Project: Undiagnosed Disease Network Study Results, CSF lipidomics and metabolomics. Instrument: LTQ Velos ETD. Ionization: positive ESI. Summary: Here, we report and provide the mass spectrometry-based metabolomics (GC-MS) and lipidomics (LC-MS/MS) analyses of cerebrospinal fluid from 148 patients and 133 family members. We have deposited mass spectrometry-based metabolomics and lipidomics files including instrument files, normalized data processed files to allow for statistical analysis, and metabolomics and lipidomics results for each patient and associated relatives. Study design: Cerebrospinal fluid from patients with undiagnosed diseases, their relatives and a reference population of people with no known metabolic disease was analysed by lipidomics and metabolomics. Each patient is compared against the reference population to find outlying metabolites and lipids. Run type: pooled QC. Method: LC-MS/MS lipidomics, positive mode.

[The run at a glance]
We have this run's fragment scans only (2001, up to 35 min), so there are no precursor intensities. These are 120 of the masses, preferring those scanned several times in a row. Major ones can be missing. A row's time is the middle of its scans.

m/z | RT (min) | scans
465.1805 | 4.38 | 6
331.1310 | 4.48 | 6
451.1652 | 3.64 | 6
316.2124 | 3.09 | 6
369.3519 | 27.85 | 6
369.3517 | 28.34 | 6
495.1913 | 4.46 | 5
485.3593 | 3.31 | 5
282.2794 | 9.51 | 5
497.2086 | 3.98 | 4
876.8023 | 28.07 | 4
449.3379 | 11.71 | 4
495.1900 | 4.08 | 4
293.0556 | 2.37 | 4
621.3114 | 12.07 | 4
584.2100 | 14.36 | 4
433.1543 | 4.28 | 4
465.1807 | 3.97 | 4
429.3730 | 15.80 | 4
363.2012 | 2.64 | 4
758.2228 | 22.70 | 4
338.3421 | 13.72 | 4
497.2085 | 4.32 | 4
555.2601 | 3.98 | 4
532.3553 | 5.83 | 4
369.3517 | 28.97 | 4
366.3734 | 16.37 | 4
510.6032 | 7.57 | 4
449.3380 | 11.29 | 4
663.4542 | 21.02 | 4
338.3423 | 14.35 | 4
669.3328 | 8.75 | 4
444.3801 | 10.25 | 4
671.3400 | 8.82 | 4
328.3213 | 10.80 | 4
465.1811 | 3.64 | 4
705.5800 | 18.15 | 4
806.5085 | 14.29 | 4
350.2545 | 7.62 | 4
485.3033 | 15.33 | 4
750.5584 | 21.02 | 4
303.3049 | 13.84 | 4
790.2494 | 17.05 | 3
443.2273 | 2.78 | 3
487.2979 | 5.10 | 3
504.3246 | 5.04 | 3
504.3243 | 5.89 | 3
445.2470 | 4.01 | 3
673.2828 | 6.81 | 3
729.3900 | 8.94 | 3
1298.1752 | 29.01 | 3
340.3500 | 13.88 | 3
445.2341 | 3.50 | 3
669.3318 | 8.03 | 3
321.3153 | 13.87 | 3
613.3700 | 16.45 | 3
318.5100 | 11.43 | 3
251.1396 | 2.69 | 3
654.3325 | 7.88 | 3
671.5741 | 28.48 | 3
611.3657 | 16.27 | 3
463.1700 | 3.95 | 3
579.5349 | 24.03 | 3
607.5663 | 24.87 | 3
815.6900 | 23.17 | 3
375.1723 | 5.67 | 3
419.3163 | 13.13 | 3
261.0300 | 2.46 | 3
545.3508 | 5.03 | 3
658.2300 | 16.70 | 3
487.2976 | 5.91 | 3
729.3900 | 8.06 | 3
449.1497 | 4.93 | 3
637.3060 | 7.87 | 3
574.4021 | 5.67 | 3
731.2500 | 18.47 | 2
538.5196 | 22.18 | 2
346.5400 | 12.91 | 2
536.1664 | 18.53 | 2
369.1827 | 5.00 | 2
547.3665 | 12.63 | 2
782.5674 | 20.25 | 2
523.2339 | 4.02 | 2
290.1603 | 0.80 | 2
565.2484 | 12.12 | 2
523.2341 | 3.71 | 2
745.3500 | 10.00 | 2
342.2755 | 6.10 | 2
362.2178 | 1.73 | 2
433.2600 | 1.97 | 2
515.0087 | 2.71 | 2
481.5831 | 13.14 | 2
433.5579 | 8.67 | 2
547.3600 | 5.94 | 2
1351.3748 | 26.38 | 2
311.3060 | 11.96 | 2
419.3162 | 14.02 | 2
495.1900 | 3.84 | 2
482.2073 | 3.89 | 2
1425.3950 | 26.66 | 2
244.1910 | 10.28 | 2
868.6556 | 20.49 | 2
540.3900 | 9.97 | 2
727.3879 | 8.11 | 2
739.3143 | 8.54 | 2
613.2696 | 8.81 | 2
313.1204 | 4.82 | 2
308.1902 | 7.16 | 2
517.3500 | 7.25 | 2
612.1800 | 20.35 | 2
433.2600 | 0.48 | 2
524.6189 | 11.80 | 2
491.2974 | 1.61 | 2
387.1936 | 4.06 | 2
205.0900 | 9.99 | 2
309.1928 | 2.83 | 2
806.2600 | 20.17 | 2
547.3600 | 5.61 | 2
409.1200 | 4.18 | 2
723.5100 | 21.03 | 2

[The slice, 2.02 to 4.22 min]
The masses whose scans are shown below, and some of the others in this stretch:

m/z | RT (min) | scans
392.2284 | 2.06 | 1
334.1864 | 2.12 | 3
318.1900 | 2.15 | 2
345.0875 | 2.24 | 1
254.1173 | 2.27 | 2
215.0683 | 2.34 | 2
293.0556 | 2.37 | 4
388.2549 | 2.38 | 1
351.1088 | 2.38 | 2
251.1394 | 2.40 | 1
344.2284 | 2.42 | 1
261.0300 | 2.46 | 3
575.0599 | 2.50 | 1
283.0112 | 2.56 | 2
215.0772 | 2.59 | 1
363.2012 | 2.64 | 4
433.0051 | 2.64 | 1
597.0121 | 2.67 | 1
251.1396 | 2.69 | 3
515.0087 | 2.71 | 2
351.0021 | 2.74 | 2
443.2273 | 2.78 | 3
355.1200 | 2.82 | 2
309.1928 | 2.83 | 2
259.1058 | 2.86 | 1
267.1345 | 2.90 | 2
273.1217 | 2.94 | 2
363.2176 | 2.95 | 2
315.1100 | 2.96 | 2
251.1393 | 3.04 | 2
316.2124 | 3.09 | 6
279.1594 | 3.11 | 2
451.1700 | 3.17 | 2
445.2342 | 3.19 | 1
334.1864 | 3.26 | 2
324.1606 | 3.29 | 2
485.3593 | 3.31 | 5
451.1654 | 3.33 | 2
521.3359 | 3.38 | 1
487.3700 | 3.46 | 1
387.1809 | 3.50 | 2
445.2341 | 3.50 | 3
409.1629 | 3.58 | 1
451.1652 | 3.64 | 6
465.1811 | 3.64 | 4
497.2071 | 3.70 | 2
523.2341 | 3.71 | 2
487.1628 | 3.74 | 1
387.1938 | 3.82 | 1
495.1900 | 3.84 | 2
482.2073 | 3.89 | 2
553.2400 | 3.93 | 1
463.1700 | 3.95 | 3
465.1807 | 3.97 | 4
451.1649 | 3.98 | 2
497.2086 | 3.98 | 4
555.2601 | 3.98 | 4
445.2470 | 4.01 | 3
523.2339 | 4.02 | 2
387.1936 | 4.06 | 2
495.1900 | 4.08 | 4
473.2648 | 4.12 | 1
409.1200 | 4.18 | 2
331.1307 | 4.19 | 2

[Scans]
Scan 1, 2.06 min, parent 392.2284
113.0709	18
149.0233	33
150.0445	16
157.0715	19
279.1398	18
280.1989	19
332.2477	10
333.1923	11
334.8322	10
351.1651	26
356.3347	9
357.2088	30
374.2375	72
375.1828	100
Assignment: By mass alone: 113.0709 C5H9N2O+.

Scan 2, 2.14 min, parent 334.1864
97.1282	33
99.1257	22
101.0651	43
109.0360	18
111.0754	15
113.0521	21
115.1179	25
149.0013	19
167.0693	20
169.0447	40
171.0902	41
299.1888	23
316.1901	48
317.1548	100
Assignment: The ion is C15H28NO7+. A better scan would help confirm this. Much of the strong signal is not assigned to this ion.

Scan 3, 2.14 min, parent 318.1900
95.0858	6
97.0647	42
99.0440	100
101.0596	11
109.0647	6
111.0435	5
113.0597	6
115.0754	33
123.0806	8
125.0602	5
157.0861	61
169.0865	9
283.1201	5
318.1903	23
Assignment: Likely formula C15H24O6 ([M+NH4]+, ion C15H28NO6+). Estimated probability 0.93.
Peak assignments:
- 95.0858 C7H11+
- 97.0647 C6H9O+
- 99.0440 C5H7O2+
- 101.0596 C5H9O2+
- 109.0647 C7H9O+
- 111.0435 C6H7O2+
- 113.0597 C6H9O2+
- 115.0754 C6H11O2+
- 123.0806 C8H11O+
- 125.0602 C7H9O2+
- 157.0861 C8H13O3+
- 169.0865 C9H13O3+
- 318.1903 C15H28NO6+ (precursor)

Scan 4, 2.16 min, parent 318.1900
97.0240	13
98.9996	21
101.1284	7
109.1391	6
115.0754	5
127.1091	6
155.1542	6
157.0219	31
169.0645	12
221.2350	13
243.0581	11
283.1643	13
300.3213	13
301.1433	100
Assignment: The ion is C15H28NO6+. A better scan would help confirm this. Much of the strong signal is not assigned to this ion.

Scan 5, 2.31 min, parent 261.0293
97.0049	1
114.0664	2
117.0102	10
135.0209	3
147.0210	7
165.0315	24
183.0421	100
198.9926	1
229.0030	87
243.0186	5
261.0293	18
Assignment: Likely metal adduct ion. Estimated probability 0.72.

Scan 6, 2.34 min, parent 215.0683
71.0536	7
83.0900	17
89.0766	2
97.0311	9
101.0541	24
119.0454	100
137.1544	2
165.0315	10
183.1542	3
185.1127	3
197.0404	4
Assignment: Tentative composition C11H12NaO3+. A better scan would help confirm this.

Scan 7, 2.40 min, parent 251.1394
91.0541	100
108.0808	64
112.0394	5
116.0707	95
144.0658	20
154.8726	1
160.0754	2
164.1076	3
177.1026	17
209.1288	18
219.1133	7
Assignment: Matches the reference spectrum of Lacosamide. Formula C13H18N2O3, ion [M+H]+, structure c1cccc(CNC(=O)C(COC)NC(C)=O)c1. Belongs to Organic acids and derivatives / Carboxylic acids and derivatives.
Peak assignments:
- 91.0541 C7H7+ benzyl/tropylium
- 108.0808 C7H10N+ (piece *NCc1ccccc1)
- 112.0394 C5H6NO2+
- 116.0707 C5H10NO2+ (piece *C(COC)NC(C)=O)
- 144.0658 C6H10NO3+ (piece *C(=O)C(COC)NC(C)=O)
- 160.0754 C10H10NO+
- 164.1076 C10H14NO+
- 177.1026 C10H13N2O+
- 209.1288 C11H17N2O2+
- 219.1133 C12H15N2O2+

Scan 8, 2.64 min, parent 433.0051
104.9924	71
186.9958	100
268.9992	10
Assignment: Probably not a sample metabolite as such: salt cluster ion, C10H15O10Na6+. Estimated probability 0.87.

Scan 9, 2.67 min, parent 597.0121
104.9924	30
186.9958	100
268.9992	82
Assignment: Probably not a sample metabolite as such: salt cluster ion, C14H21O14Na8+. Estimated probability 0.94.

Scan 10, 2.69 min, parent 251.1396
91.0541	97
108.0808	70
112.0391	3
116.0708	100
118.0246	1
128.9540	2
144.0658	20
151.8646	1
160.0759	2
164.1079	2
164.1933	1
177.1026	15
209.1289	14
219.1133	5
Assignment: Level 2: Lacosamide | C13H18N2O3 | [M+H]+ | COCC(NC(C)=O)C(=O)NCc1ccccc1. Compound class: Organic acids and derivatives / Carboxylic acids and derivatives.
Peak assignments:
- 91.0541 C7H7+ benzyl/tropylium
- 108.0808 C7H10N+ (piece *NCc1ccccc1)
- 112.0391 C5H6NO2+
- 116.0708 C5H10NO2+ (piece *C(COC)NC(C)=O)
- 144.0658 C6H10NO3+ (piece *C(=O)C(COC)NC(C)=O)
- 160.0759 C10H10NO+
- 164.1079 C10H14NO+
- 177.1026 C10H13N2O+
- 209.1289 C11H17N2O2+
- 219.1133 C12H15N2O2+

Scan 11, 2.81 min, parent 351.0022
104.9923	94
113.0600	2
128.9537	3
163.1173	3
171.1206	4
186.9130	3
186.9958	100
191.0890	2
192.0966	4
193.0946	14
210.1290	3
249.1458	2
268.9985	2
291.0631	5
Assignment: Probably not a sample metabolite as such: salt cluster ion, C8H12O8Na5+. Estimated probability 0.97.

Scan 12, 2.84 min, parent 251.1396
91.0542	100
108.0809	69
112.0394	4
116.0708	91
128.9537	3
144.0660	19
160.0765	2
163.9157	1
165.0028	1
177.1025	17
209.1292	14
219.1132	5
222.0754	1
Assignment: Putatively Lacosamide (C13H18N2O3, [M+H]+): COCC(NC(C)=O)C(=O)NCc1ccccc1. Compound class: Organic acids and derivatives / Carboxylic acids and derivatives.
Peak assignments:
- 91.0542 C7H7+ benzyl/tropylium
- 108.0809 C7H10N+ (piece *NCc1ccccc1)
- 112.0394 C5H6NO2+
- 116.0708 C5H10NO2+ (piece *C(COC)NC(C)=O)
- 144.0660 C6H10NO3+ (piece *C(=O)C(COC)NC(C)=O)
- 160.0765 C10H10NO+
- 177.1025 C10H13N2O+
- 209.1292 C11H17N2O2+
- 219.1132 C12H15N2O2+

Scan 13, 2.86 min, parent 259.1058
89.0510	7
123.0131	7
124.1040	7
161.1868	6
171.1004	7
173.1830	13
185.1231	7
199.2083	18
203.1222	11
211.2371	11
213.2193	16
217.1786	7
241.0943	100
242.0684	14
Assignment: Mass differences fit H2O to 241.0943. Candidate ion formulas, none certain: C7H20N2O6P+ 0.25.

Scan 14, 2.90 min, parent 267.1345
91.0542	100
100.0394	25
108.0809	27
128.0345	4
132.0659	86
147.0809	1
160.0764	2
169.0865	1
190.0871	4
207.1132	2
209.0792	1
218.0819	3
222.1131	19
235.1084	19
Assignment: Likely formula C13H18N2O4 ([M+H]+, ion C13H19N2O4+). Estimated probability 0.99.
Peak assignments:
- 91.0542 C7H7+
- 100.0394 C4H6NO2+
- 108.0809 C7H10N+
- 132.0659 C5H10NO3+
- 222.1131 C12H16NO3+
- 235.1084 C12H15N2O3+

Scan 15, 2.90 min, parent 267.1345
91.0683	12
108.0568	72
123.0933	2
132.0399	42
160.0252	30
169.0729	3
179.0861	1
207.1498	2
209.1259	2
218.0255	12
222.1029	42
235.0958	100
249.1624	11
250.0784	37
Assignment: The ion is C13H19N2O4+. A better scan would help confirm this. Much of the strong signal is not assigned to this ion.

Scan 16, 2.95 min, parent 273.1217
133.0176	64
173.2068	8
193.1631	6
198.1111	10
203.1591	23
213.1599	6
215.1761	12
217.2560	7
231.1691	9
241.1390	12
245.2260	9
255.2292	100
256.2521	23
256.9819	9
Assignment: The ion is C13H18N2NaO3+. Another ion of the same compound would help confirm this.

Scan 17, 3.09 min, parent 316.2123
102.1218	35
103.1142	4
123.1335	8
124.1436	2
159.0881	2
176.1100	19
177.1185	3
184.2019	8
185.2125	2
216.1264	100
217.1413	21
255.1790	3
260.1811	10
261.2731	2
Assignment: The ion is C16H30NO5+. A better scan would help confirm this.

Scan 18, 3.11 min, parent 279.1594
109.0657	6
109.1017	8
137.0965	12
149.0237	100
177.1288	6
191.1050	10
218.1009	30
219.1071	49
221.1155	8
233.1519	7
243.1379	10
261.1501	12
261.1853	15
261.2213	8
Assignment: Likely formula C16H22O4 ([M+H]+, ion C16H23O4+). Estimated probability 0.79. Class: Benzene and substituted derivatives.
Peak assignments:
- 109.0657 C7H9O+
- 109.1017 C8H13+
- 137.0965 C9H13O+
- 149.0237 C8H5O3+
- 243.1379 C16H19O2+
- 261.1501 C16H21O3+

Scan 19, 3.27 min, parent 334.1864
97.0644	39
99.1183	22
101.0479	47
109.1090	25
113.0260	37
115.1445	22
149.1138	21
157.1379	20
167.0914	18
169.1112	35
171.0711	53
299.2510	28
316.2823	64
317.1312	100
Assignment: The ion is C15H28NO7+. A better scan would help confirm this. Much of the strong signal is not assigned to this ion.

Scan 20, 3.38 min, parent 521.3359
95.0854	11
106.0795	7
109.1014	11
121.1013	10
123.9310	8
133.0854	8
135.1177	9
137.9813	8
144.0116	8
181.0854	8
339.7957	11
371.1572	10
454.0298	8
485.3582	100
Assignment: Mass differences fit HCl to 485.3582. By mass alone: 135.1177 C10H15+, 121.1013 C9H13+, 109.1014 C8H13+, 95.0854 C7H11+.

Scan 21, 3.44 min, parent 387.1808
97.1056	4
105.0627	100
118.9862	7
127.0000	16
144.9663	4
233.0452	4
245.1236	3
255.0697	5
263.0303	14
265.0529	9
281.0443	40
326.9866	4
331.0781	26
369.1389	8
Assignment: Tentative composition C22H27O6+. A better scan would help confirm this. Much of the strong signal is not assigned to this ion.

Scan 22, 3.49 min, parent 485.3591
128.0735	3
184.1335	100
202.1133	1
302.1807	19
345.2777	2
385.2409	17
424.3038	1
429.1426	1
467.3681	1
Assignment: Likely formula C26H48N2O6 ([M+H]+, ion C26H49N2O6+). A better scan would help confirm this. Estimated probability 0.85.
Ranked candidates for C26H48N2O6 [M+H]+:
- CC1(C)CC(OC(=O)CCC(=O)OC2CC(C)(C)N(CCO)C(C)(C)C2)CC(C)(C)N1CCO, p=18%
- CC1(C)CC(O)CC(C)(C)N1CCOC(=O)CCC(=O)OCCN1C(C)(C)CC(O)CC1(C)C (in silico), p=7%
- CCON1C(C)(C)CC(OC(=O)CCC(=O)OC2CC(C)(C)N(OCC)C(C)(C)C2)CC1(C)C, p=5%
- CC(O)N1C(C)(C)CC(OC(=O)CCC(=O)OC2CC(C)(C)N(C(C)O)C(C)(C)C2)CC1(C)C, p=4%
- something else, p=66%
Peak assignments:
- 184.1335 C10H18NO2+

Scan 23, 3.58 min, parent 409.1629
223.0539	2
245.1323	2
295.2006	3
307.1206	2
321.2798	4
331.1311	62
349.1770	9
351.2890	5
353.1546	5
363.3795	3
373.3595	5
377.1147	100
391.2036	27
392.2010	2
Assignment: Tentative composition C22H26NaO6+. Another ion of the same compound would help confirm this.

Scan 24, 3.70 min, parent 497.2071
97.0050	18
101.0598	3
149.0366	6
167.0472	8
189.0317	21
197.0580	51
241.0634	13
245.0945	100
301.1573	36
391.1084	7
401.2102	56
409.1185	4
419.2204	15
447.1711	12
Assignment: Tentative composition C21H39O9P2+. Estimated probability 0.51.
Peak assignments:
- 97.0050 CH6O3P+
- 149.0366 C5H10O3P+
- 167.0472 C5H12O4P+
- 189.0317 C7H10O4P+
- 197.0580 C6H14O5P+
- 241.0634 C11H14O4P+
- 245.0945 C11H18O4P+
- 301.1573 C15H26O4P+
- 401.2102 C20H34O6P+
- 409.1185 C16H27O8P2+
- 447.1711 C20H33O7P2+

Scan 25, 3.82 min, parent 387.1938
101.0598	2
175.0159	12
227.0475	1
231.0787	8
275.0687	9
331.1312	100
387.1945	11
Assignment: Mass differences fit C4H8 to 331.1312. Candidate ion formulas, none certain: C19H32O6P+ 0.58; C24H28NaO3+ 0.09. Assuming C19H32O6P+: fragments: 331.1312 C15H24O6P+, 275.0687 C11H16O6P+, 231.0787 C10H16O4P+, 175.0159 C6H8O4P+.

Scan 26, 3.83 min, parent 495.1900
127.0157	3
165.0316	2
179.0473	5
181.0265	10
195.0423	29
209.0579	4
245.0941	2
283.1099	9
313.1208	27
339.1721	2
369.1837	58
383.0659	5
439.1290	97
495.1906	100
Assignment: Mass differences fit C4H8 to 439.1290. Candidate ion formulas, none certain: C21H37O9P2+ 0.14.

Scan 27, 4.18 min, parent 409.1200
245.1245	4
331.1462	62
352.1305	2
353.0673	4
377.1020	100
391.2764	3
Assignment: Likely metal adduct ion. A better scan would help confirm this. Estimated probability 0.79.

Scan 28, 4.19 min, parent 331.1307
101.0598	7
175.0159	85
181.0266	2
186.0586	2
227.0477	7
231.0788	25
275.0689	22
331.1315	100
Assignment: Tentative composition C15H24O6P+. Estimated probability 0.50.
Ranked candidates for C15H23O6P [M+H]+:
- CCCCOP(=O)(OCC1(CO)COC1)Oc1ccccc1 (in silico), p=15%
- something else, p=85%
Peak assignments:
- 101.0598 C5H9O2+
- 175.0159 C6H8O4P+
- 227.0477 C10H12O4P+
- 231.0788 C10H16O4P+
- 275.0689 C11H16O6P+
- 331.1315 C15H24O6P+ (precursor)

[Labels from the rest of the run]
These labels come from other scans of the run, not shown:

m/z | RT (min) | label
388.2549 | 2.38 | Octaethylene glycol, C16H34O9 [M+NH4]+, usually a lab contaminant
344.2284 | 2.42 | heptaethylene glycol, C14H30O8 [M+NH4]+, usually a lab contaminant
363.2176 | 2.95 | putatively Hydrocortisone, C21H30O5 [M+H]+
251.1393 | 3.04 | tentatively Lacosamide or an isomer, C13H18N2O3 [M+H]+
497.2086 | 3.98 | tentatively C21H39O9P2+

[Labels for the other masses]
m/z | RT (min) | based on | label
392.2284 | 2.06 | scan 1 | no label
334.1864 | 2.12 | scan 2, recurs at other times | probably C15H28NO7+ (the spectrum may be mixed) (perhaps background, or a peak's tail)
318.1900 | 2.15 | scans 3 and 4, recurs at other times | probably C15H24O6 [M+NH4]+ (perhaps background, or a peak's tail)
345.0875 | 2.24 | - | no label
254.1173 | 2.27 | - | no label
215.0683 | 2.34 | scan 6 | tentatively C11H12NaO3+
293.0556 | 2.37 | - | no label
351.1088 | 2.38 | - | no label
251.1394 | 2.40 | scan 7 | putatively Lacosamide, C13H18N2O3 [M+H]+
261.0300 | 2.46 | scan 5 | probably a metal adduct ion
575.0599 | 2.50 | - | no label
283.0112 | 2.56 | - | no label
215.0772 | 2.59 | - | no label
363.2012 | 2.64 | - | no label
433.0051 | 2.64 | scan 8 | probably a salt cluster ion
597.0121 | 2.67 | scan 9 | probably a salt cluster ion
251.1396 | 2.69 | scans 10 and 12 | putatively Lacosamide, C13H18N2O3 [M+H]+
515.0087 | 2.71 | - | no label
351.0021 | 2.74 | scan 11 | probably a salt cluster ion
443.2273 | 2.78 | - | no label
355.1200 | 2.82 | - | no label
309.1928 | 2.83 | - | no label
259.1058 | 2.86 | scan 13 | no label
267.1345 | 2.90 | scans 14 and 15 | probably C13H18N2O4 [M+H]+
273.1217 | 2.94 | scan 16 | probably C13H18N2NaO3+
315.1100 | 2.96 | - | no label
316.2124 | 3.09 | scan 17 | probably C16H30NO5+
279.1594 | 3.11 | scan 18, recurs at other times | probably C16H22O4 [M+H]+ (perhaps background, or a peak's tail)
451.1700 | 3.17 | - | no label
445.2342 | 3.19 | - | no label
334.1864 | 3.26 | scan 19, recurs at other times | probably C15H28NO7+ (the spectrum may be mixed) (perhaps background, or a peak's tail)
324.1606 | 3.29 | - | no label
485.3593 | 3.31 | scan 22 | probably C26H48N2O6 [M+H]+
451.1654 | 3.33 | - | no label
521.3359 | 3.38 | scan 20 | no label
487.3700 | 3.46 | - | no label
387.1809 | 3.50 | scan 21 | tentatively C22H27O6+ (the spectrum may be mixed)
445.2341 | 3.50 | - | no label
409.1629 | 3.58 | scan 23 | tentatively C22H26NaO6+
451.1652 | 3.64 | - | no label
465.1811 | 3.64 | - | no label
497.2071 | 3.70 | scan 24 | tentatively C21H39O9P2+
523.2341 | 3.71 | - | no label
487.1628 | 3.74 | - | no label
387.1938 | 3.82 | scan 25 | no label
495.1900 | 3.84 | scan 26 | no label
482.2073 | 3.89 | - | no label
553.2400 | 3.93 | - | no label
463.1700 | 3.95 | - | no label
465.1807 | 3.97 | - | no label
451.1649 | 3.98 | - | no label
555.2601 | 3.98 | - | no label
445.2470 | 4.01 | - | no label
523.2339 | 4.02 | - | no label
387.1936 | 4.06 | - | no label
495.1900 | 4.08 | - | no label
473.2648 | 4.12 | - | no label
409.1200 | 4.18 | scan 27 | probably a metal adduct ion
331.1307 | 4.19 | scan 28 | tentatively C15H24O6P+